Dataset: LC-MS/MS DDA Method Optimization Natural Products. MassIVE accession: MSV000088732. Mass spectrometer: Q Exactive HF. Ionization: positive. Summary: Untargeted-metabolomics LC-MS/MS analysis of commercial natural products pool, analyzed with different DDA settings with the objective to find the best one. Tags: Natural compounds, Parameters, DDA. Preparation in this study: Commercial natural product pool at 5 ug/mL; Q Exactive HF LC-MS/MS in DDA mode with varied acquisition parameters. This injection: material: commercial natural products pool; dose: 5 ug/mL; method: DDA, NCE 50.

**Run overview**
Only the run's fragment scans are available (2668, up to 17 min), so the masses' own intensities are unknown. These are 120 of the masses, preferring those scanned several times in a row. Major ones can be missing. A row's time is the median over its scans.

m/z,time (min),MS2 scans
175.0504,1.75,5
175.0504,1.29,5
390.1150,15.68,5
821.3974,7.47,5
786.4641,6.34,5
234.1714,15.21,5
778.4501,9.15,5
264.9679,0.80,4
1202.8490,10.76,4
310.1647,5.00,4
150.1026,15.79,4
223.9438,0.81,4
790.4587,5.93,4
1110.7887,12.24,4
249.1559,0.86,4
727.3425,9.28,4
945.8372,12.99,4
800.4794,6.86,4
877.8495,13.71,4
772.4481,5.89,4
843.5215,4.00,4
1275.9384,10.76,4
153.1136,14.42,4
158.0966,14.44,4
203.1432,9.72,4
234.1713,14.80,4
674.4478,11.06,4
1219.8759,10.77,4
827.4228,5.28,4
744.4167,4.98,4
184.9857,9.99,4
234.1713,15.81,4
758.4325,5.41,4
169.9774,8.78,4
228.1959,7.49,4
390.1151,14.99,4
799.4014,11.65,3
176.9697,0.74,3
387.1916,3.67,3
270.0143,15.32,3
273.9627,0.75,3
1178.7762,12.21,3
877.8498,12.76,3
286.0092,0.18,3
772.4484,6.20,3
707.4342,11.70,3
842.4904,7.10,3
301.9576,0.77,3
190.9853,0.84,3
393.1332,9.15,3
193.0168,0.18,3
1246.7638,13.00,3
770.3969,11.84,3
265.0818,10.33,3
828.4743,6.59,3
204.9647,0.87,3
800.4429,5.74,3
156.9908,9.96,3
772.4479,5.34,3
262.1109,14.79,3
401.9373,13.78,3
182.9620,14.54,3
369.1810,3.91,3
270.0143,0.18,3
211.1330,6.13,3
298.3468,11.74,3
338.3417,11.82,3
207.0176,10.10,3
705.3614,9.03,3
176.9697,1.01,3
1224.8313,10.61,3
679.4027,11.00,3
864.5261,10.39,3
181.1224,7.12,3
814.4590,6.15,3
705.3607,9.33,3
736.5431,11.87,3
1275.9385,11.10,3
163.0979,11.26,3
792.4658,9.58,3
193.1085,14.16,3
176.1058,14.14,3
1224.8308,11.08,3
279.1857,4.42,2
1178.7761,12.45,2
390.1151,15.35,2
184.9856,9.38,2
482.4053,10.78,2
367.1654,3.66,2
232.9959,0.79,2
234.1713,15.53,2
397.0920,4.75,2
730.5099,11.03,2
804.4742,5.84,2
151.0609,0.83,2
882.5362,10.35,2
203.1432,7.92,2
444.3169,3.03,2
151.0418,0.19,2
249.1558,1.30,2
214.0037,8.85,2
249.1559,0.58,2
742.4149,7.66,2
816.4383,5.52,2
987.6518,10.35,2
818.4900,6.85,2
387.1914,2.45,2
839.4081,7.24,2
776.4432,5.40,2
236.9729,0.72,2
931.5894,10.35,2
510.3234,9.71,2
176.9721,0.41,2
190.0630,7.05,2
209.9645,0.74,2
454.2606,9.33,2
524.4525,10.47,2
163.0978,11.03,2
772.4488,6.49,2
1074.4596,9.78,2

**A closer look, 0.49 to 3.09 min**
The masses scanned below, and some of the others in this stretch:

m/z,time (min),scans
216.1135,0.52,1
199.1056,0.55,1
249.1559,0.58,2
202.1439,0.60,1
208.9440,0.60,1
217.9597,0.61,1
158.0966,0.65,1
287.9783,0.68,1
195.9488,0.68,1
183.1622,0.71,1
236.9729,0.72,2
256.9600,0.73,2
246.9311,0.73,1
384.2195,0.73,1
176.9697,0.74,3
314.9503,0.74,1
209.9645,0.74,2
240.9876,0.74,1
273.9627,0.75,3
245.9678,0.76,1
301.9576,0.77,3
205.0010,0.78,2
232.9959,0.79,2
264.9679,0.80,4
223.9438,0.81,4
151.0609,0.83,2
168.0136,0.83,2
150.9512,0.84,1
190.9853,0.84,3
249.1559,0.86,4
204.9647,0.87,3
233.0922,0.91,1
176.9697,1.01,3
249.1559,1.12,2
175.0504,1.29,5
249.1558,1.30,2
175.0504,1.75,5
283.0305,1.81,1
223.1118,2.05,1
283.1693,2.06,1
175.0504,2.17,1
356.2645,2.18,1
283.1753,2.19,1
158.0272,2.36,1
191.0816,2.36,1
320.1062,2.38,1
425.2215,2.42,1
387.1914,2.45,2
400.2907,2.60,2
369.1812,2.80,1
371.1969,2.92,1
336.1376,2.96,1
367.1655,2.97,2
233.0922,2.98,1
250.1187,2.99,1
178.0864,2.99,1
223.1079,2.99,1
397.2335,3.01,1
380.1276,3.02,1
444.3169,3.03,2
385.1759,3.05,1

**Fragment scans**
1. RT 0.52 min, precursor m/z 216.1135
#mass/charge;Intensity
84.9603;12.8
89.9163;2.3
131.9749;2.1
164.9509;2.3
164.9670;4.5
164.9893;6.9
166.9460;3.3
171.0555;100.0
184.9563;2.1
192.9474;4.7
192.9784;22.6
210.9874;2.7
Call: Losses from the precursor: C2H7N to 171.0555. Ranked ion formulas (unconfirmed): C12H14N3O+, score 0.09. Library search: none.

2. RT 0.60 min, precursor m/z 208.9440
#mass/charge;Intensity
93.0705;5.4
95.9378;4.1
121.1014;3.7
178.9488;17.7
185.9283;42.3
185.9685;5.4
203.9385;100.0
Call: Reads as inorganic or metal-containing ion. (p = 0.80)

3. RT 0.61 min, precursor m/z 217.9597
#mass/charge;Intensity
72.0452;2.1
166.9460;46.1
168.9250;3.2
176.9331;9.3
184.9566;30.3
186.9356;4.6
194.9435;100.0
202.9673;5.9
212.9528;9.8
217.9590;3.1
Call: Reads as inorganic or metal-containing ion. (p = 0.80)

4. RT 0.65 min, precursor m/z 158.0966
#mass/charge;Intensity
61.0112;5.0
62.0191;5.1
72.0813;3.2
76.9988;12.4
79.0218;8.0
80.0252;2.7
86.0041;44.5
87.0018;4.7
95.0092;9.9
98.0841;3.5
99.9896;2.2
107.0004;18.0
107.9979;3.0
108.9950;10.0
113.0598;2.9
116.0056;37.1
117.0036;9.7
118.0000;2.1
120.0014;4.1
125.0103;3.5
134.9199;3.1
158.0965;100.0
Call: No formula scored well. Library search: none.

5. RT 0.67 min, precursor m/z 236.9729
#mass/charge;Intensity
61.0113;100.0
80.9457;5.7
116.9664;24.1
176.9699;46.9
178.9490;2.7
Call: Reads as inorganic or metal-containing ion. (p = 0.80)

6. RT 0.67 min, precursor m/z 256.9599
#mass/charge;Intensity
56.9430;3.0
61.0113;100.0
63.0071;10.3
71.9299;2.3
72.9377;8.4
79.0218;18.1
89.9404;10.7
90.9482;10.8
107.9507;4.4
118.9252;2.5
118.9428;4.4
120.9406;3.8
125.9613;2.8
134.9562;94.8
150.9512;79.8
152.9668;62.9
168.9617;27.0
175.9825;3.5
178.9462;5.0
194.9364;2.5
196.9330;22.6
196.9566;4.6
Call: Reads as inorganic or metal-containing ion. (p = 0.80)

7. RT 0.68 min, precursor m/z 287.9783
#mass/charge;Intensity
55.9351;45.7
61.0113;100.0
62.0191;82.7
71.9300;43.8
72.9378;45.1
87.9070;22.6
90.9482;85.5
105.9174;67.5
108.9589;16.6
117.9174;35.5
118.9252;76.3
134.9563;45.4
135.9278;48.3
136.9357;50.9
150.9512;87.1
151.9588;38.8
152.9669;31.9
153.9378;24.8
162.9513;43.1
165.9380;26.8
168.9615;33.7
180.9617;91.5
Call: Reads as inorganic or metal-containing ion. (p = 0.80)

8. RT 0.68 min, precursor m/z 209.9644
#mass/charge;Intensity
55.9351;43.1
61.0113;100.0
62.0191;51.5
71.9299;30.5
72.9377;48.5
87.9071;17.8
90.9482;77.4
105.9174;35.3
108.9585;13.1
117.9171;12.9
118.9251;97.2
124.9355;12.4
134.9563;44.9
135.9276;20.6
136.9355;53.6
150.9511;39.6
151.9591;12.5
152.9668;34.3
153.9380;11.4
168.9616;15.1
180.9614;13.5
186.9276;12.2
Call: Reads as inorganic or metal-containing ion. (p = 0.80)

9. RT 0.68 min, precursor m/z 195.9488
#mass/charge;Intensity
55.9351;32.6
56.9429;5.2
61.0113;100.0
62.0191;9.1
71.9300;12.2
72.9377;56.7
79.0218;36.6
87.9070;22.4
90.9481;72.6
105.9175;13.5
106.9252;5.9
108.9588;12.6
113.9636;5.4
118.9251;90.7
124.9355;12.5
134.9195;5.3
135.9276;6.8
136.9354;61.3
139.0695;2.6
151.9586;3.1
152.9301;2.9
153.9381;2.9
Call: Reads as inorganic or metal-containing ion. (p = 0.80)

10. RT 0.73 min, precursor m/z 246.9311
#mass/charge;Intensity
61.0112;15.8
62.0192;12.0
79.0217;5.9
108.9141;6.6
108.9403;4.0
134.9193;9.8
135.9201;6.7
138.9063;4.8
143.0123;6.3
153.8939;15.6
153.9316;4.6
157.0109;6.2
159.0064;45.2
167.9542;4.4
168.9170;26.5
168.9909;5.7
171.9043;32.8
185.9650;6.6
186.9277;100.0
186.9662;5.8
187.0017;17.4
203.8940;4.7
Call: Reads as inorganic or metal-containing ion. (p = 0.80)

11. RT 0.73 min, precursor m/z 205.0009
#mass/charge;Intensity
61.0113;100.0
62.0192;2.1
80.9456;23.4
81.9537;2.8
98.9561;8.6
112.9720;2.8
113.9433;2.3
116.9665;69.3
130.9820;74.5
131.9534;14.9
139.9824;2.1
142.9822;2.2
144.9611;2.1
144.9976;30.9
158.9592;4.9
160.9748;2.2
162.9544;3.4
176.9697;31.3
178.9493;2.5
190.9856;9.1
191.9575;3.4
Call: Reads as inorganic or metal-containing ion. (p = 0.80)

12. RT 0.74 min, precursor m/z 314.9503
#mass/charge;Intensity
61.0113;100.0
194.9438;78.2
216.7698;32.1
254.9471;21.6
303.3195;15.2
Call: Reads as inorganic or metal-containing ion. This scan alone may not settle the call. (p = 0.78)

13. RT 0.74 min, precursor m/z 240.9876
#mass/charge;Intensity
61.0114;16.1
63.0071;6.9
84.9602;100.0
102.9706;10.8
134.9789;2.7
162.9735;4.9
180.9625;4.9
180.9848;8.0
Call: Reads as inorganic or metal-containing ion. This scan alone may not settle the call. (p = 0.78)

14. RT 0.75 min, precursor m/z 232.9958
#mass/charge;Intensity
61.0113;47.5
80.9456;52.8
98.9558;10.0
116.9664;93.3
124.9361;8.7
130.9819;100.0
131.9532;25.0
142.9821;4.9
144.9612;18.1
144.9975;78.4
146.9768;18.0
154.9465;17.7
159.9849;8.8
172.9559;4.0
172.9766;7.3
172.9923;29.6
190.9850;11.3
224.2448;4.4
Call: Reads as inorganic or metal-containing ion. (p = 0.80)

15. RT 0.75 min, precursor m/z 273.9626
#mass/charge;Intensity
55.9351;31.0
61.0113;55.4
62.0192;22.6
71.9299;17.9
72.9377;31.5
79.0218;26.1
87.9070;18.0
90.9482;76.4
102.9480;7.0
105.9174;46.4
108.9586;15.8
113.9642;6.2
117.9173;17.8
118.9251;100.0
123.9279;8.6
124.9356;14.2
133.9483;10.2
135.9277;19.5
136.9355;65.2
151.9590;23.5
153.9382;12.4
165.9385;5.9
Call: Reads as inorganic or metal-containing ion. (p = 0.80)

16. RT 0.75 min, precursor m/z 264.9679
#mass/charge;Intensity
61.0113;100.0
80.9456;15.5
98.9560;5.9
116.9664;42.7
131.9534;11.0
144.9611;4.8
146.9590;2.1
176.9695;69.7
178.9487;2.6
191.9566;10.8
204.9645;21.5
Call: Reads as inorganic or metal-containing ion. (p = 0.80)

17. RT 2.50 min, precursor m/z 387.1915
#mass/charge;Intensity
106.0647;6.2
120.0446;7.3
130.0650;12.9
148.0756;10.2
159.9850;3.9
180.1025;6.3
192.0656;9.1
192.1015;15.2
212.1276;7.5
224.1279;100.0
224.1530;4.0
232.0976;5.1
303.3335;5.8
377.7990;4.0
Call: C21H27N2O5+; most likely C21H26N2O5 as [M+H]+. No structure assigned. (p = 0.92).
Structure candidates for C21H26N2O5 [M+H]+, most likely first: COC(=O)C1C(O)CCC2CN3CCC4(O)C(=O)c5ccccc5N4C3CC21 (0.18); COC(=O)C1=COC(C)C2CN(CCC3(O)C(=O)Nc4ccccc43)CCC12 (in silico) (0.05); something else (0.77)
Fragment ions: 106.0647 C7H8N+; 120.0446 C7H6NO+; 130.0650 C9H8N+; 148.0756 C9H10NO+; 180.1025 C10H14NO2+; 192.0656 C10H10NO3+; 192.1015 C11H14NO2+; 212.1276 C11H18NO3+; 224.1279 C12H18NO3+; 232.0976 C13H14NO3+

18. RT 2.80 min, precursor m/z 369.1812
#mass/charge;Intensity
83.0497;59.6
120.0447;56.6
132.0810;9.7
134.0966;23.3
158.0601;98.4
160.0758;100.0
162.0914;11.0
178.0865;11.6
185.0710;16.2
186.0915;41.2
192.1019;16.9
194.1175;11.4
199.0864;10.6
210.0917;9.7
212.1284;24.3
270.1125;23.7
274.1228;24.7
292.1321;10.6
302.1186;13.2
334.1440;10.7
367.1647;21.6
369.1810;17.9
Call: C21H25N2O4+; most likely C21H24N2O4 as [M+H]+. No structure assigned. (p = 0.94).
Structure candidates for C21H24N2O4 [M+H]+, most likely first: COC(=O)C1C(O)CCC2CN3Cc4c([nH]c5ccccc5c4=O)C3CC21 (0.35); COC(=O)C1=COC(C)C2CN3CCC4(Nc5ccccc5C4=O)C3CC12 (0.04); something else (0.61)
Fragment ions: 83.0497 C5H7O+; 120.0447 C7H6NO+; 132.0810 C9H10N+; 134.0966 C9H12N+; 158.0601 C10H8NO+; 160.0758 C10H10NO+; 162.0914 C10H12NO+; 178.0865 C10H12NO2+; 185.0710 C11H9N2O+; 186.0915 C12H12NO+; 192.1019 C11H14NO2+; 194.1175 C11H16NO2+; 199.0864 C12H11N2O+; 210.0917 C14H12NO+; 212.1284 C11H18NO3+; 270.1125 C16H16NO3+ (C5H9NO lost); 274.1228 C19H16NO+; 302.1186 C20H16NO2+; 334.1440 C21H20NO3+ (H2O + NH3 lost); 369.1810 C21H25N2O4+ precursor

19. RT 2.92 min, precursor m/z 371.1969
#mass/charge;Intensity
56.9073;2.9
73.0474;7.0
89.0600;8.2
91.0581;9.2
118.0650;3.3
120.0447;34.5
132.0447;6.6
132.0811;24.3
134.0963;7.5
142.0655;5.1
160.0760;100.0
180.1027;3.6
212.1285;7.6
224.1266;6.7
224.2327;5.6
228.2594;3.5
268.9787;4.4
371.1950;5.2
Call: C21H27N2O4+; most likely C21H26N2O4 as [M+H]+. No structure assigned. (p = 0.94).
Structure candidates for C21H26N2O4 [M+H]+, most likely first: COC(=O)C1C(O)CCC2CN3CCC4(O)C(=Nc5ccccc54)C3CC21 (0.17); COC(=O)C1C(O)CCC2CN3CCC4(Nc5ccccc5C4=O)C3CC21 (0.11); CCC1CN2CCC3(O)C(=Nc4ccccc43)C2CC1C(=COC)C(=O)O (0.06); COC(=O)C1C(O)CCC2CN3CCc4c(n(O)c5ccccc45)C3CC21 (0.03); something else (0.63)
Fragment ions: 120.0447 C7H6NO+; 132.0447 C8H6NO+; 132.0811 C9H10N+; 134.0963 C9H12N+; 142.0655 C10H8N+; 160.0760 C10H10NO+; 212.1285 C11H18NO3+; 371.1950 C21H27N2O4+ precursor

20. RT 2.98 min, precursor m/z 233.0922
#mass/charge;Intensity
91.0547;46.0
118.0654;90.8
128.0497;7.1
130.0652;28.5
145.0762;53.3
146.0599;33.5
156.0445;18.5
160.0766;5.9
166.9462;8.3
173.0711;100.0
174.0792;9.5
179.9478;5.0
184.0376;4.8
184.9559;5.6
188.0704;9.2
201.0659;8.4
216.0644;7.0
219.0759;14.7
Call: The ion is C12H13N2O3+. (p = 0.99). Likely class: Carboxylic acids and derivatives.
Fragment ions: 91.0547 C7H7+; 118.0654 C8H8N+; 128.0497 C9H6N+; 130.0652 C9H8N+; 145.0762 C9H9N2+ (C3H4O3 lost); 146.0599 C9H8NO+ (C3H5NO2 lost); 156.0445 C10H6NO+ (C2H7NO2 lost); 160.0766 C10H10NO+ (C2H3NO2 lost); 173.0711 C10H9N2O+ (C2H4O2 lost); 188.0704 C11H10NO2+ (CH3NO lost); 201.0659 C11H9N2O2+ (CH4O lost); 219.0759 C11H11N2O3+ (CH2 lost)

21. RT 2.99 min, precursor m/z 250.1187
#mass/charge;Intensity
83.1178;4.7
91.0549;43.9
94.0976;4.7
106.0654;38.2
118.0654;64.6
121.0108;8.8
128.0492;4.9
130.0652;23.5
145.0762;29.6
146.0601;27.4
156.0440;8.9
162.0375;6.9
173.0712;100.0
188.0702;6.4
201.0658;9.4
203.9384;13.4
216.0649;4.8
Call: The ion is C12H16N3O3+. (p = 0.97).
Fragment ions: 91.0549 C7H7+; 106.0654 C7H8N+; 118.0654 C8H8N+; 128.0492 C9H6N+; 130.0652 C9H8N+; 145.0762 C9H9N2+; 146.0601 C9H8NO+; 156.0440 C10H6NO+; 173.0712 C10H9N2O+ (C2H7NO2 lost); 188.0702 C11H10NO2+ (CH6N2O lost); 201.0658 C11H9N2O2+

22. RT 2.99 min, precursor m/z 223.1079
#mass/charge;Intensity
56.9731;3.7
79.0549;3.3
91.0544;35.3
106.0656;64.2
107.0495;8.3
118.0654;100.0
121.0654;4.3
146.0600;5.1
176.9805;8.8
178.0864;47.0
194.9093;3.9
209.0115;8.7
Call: C11H15N2O3+; most likely C11H14N2O3 as [M+H]+. No structure assigned. (p = 0.94). Likely class: Carboxylic acids and derivatives.
Fragment ions: 91.0544 C7H7+; 106.0656 C7H8N+; 107.0495 C7H7O+; 118.0654 C8H8N+; 121.0654 C8H9O+; 146.0600 C9H8NO+ (C2H7NO2 lost); 178.0864 C10H12NO2+ (CH3NO lost)

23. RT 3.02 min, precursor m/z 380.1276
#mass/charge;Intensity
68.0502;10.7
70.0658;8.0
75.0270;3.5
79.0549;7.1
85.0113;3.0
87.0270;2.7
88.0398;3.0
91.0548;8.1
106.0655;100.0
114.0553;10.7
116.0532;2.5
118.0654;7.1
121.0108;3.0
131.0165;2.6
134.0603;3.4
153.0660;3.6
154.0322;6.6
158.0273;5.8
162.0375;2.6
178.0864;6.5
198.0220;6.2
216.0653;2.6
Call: C17H22N3O5S+; most likely C17H21N3O5S as [M+H]+. No structure assigned. (p = 0.94). Likely class: Carboxylic acids and derivatives.
Structure candidates for C17H21N3O5S [M+H]+, most likely first: COC(=O)C(NC(=O)C(N)c1ccccc1)C1NC(C(=O)O)=C(C)CS1 (in silico) (0.07); COC1(NC(=O)C(N)c2ccccc2)C(=O)N2C(C(=O)O)C(C)(C)SC21 (0.06); something else (0.87)
Fragment ions: 68.0502 C4H6N+; 70.0658 C4H8N+; 79.0549 C6H7+; 91.0548 C7H7+; 106.0655 C7H8N+; 114.0553 C5H8NO2+; 118.0654 C8H8N+; 154.0322 C7H8NOS+; 158.0273 C6H8NO2S+; 178.0864 C10H12NO2+; 198.0220 C8H8NO3S+

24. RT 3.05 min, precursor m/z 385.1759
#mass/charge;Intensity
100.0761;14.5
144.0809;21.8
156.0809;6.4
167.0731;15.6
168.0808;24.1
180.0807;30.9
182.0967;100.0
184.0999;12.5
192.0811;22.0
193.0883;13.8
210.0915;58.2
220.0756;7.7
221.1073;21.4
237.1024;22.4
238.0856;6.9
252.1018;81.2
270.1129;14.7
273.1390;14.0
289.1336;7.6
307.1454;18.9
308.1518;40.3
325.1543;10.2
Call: The ion is C21H25N2O5+. (p = 1.00).
Fragment ions: 100.0761 C5H10NO+; 144.0809 C10H10N+; 156.0809 C11H10N+; 167.0731 C12H9N+•; 168.0808 C12H10N+; 180.0807 C13H10N+; 182.0967 C13H12N+; 192.0811 C14H10N+; 193.0883 C14H11N+•; 210.0915 C14H12NO+; 220.0756 C15H10NO+; 221.1073 C15H13N2+; 237.1024 C15H13N2O+; 252.1018 C16H14NO2+; 270.1129 C16H16NO3+; 273.1390 C19H17N2+; 289.1336 C19H17N2O+; 307.1454 C19H19N2O2+ (C2H6O3 lost); 308.1518 C19H20N2O2+•; 325.1543 C19H21N2O3+ (C2H4O2 lost)

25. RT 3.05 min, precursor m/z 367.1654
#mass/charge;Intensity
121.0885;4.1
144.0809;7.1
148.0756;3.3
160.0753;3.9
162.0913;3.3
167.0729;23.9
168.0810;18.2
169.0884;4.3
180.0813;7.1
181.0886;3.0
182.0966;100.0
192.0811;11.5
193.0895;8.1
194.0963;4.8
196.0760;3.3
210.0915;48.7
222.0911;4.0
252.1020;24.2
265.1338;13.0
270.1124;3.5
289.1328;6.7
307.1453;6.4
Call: C21H23N2O4+; most likely C21H22N2O4 as [M+H]+. No structure assigned. (p = 0.76).
Fragment ions: 144.0809 C10H10N+; 167.0729 C12H9N+•; 168.0810 C12H10N+; 180.0813 C13H10N+; 182.0966 C13H12N+; 192.0811 C14H10N+; 194.0963 C14H12N+; 210.0915 C14H12NO+; 222.0911 C15H12NO+; 252.1020 C16H14NO2+; 265.1338 C17H17N2O+; 307.1453 C19H19N2O2+ (C2H4O2 lost)

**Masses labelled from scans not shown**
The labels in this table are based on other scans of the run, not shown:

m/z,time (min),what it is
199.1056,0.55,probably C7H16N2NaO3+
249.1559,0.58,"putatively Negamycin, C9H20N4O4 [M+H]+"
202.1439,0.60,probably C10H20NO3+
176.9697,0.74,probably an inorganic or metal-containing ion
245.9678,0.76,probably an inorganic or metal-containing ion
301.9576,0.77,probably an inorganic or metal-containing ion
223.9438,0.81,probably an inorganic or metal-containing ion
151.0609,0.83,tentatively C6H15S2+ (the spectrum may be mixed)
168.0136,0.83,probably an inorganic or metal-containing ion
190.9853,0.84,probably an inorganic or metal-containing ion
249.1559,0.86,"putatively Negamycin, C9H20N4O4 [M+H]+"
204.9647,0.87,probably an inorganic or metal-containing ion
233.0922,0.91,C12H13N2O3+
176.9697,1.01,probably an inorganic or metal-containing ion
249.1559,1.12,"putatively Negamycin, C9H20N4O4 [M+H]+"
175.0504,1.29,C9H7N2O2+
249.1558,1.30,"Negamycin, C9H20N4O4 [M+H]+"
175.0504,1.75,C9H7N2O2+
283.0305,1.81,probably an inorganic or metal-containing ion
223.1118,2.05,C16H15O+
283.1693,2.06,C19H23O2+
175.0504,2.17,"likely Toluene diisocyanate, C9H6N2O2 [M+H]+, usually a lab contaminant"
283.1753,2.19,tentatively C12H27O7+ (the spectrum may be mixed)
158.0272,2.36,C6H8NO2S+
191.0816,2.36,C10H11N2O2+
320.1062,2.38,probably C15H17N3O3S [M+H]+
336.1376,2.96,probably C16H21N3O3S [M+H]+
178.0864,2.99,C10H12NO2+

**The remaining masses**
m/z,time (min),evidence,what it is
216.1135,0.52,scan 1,unknown
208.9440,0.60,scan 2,probably an inorganic or metal-containing ion
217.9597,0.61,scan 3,probably an inorganic or metal-containing ion
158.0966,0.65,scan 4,unknown
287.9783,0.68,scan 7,probably an inorganic or metal-containing ion
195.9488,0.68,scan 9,probably an inorganic or metal-containing ion
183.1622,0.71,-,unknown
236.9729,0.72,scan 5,probably an inorganic or metal-containing ion
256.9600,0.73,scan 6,probably an inorganic or metal-containing ion
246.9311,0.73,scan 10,probably an inorganic or metal-containing ion
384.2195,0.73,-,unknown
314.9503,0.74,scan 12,probably an inorganic or metal-containing ion
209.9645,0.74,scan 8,probably an inorganic or metal-containing ion
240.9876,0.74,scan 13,probably an inorganic or metal-containing ion
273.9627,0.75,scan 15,probably an inorganic or metal-containing ion
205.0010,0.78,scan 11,probably an inorganic or metal-containing ion
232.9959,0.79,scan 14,probably an inorganic or metal-containing ion
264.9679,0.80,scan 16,probably an inorganic or metal-containing ion
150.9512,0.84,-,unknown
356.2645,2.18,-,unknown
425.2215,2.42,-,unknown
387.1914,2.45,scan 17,probably C21H26N2O5 [M+H]+
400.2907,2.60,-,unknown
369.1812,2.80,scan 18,probably C21H24N2O4 [M+H]+
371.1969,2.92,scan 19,probably C21H26N2O4 [M+H]+
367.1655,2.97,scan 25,probably C21H22N2O4 [M+H]+
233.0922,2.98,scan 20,C12H13N2O3+
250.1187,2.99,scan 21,C12H16N3O3+
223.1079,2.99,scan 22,probably C11H14N2O3 [M+H]+
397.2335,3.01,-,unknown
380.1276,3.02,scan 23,probably C17H21N3O5S [M+H]+
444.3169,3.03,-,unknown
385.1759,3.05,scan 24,C21H25N2O5+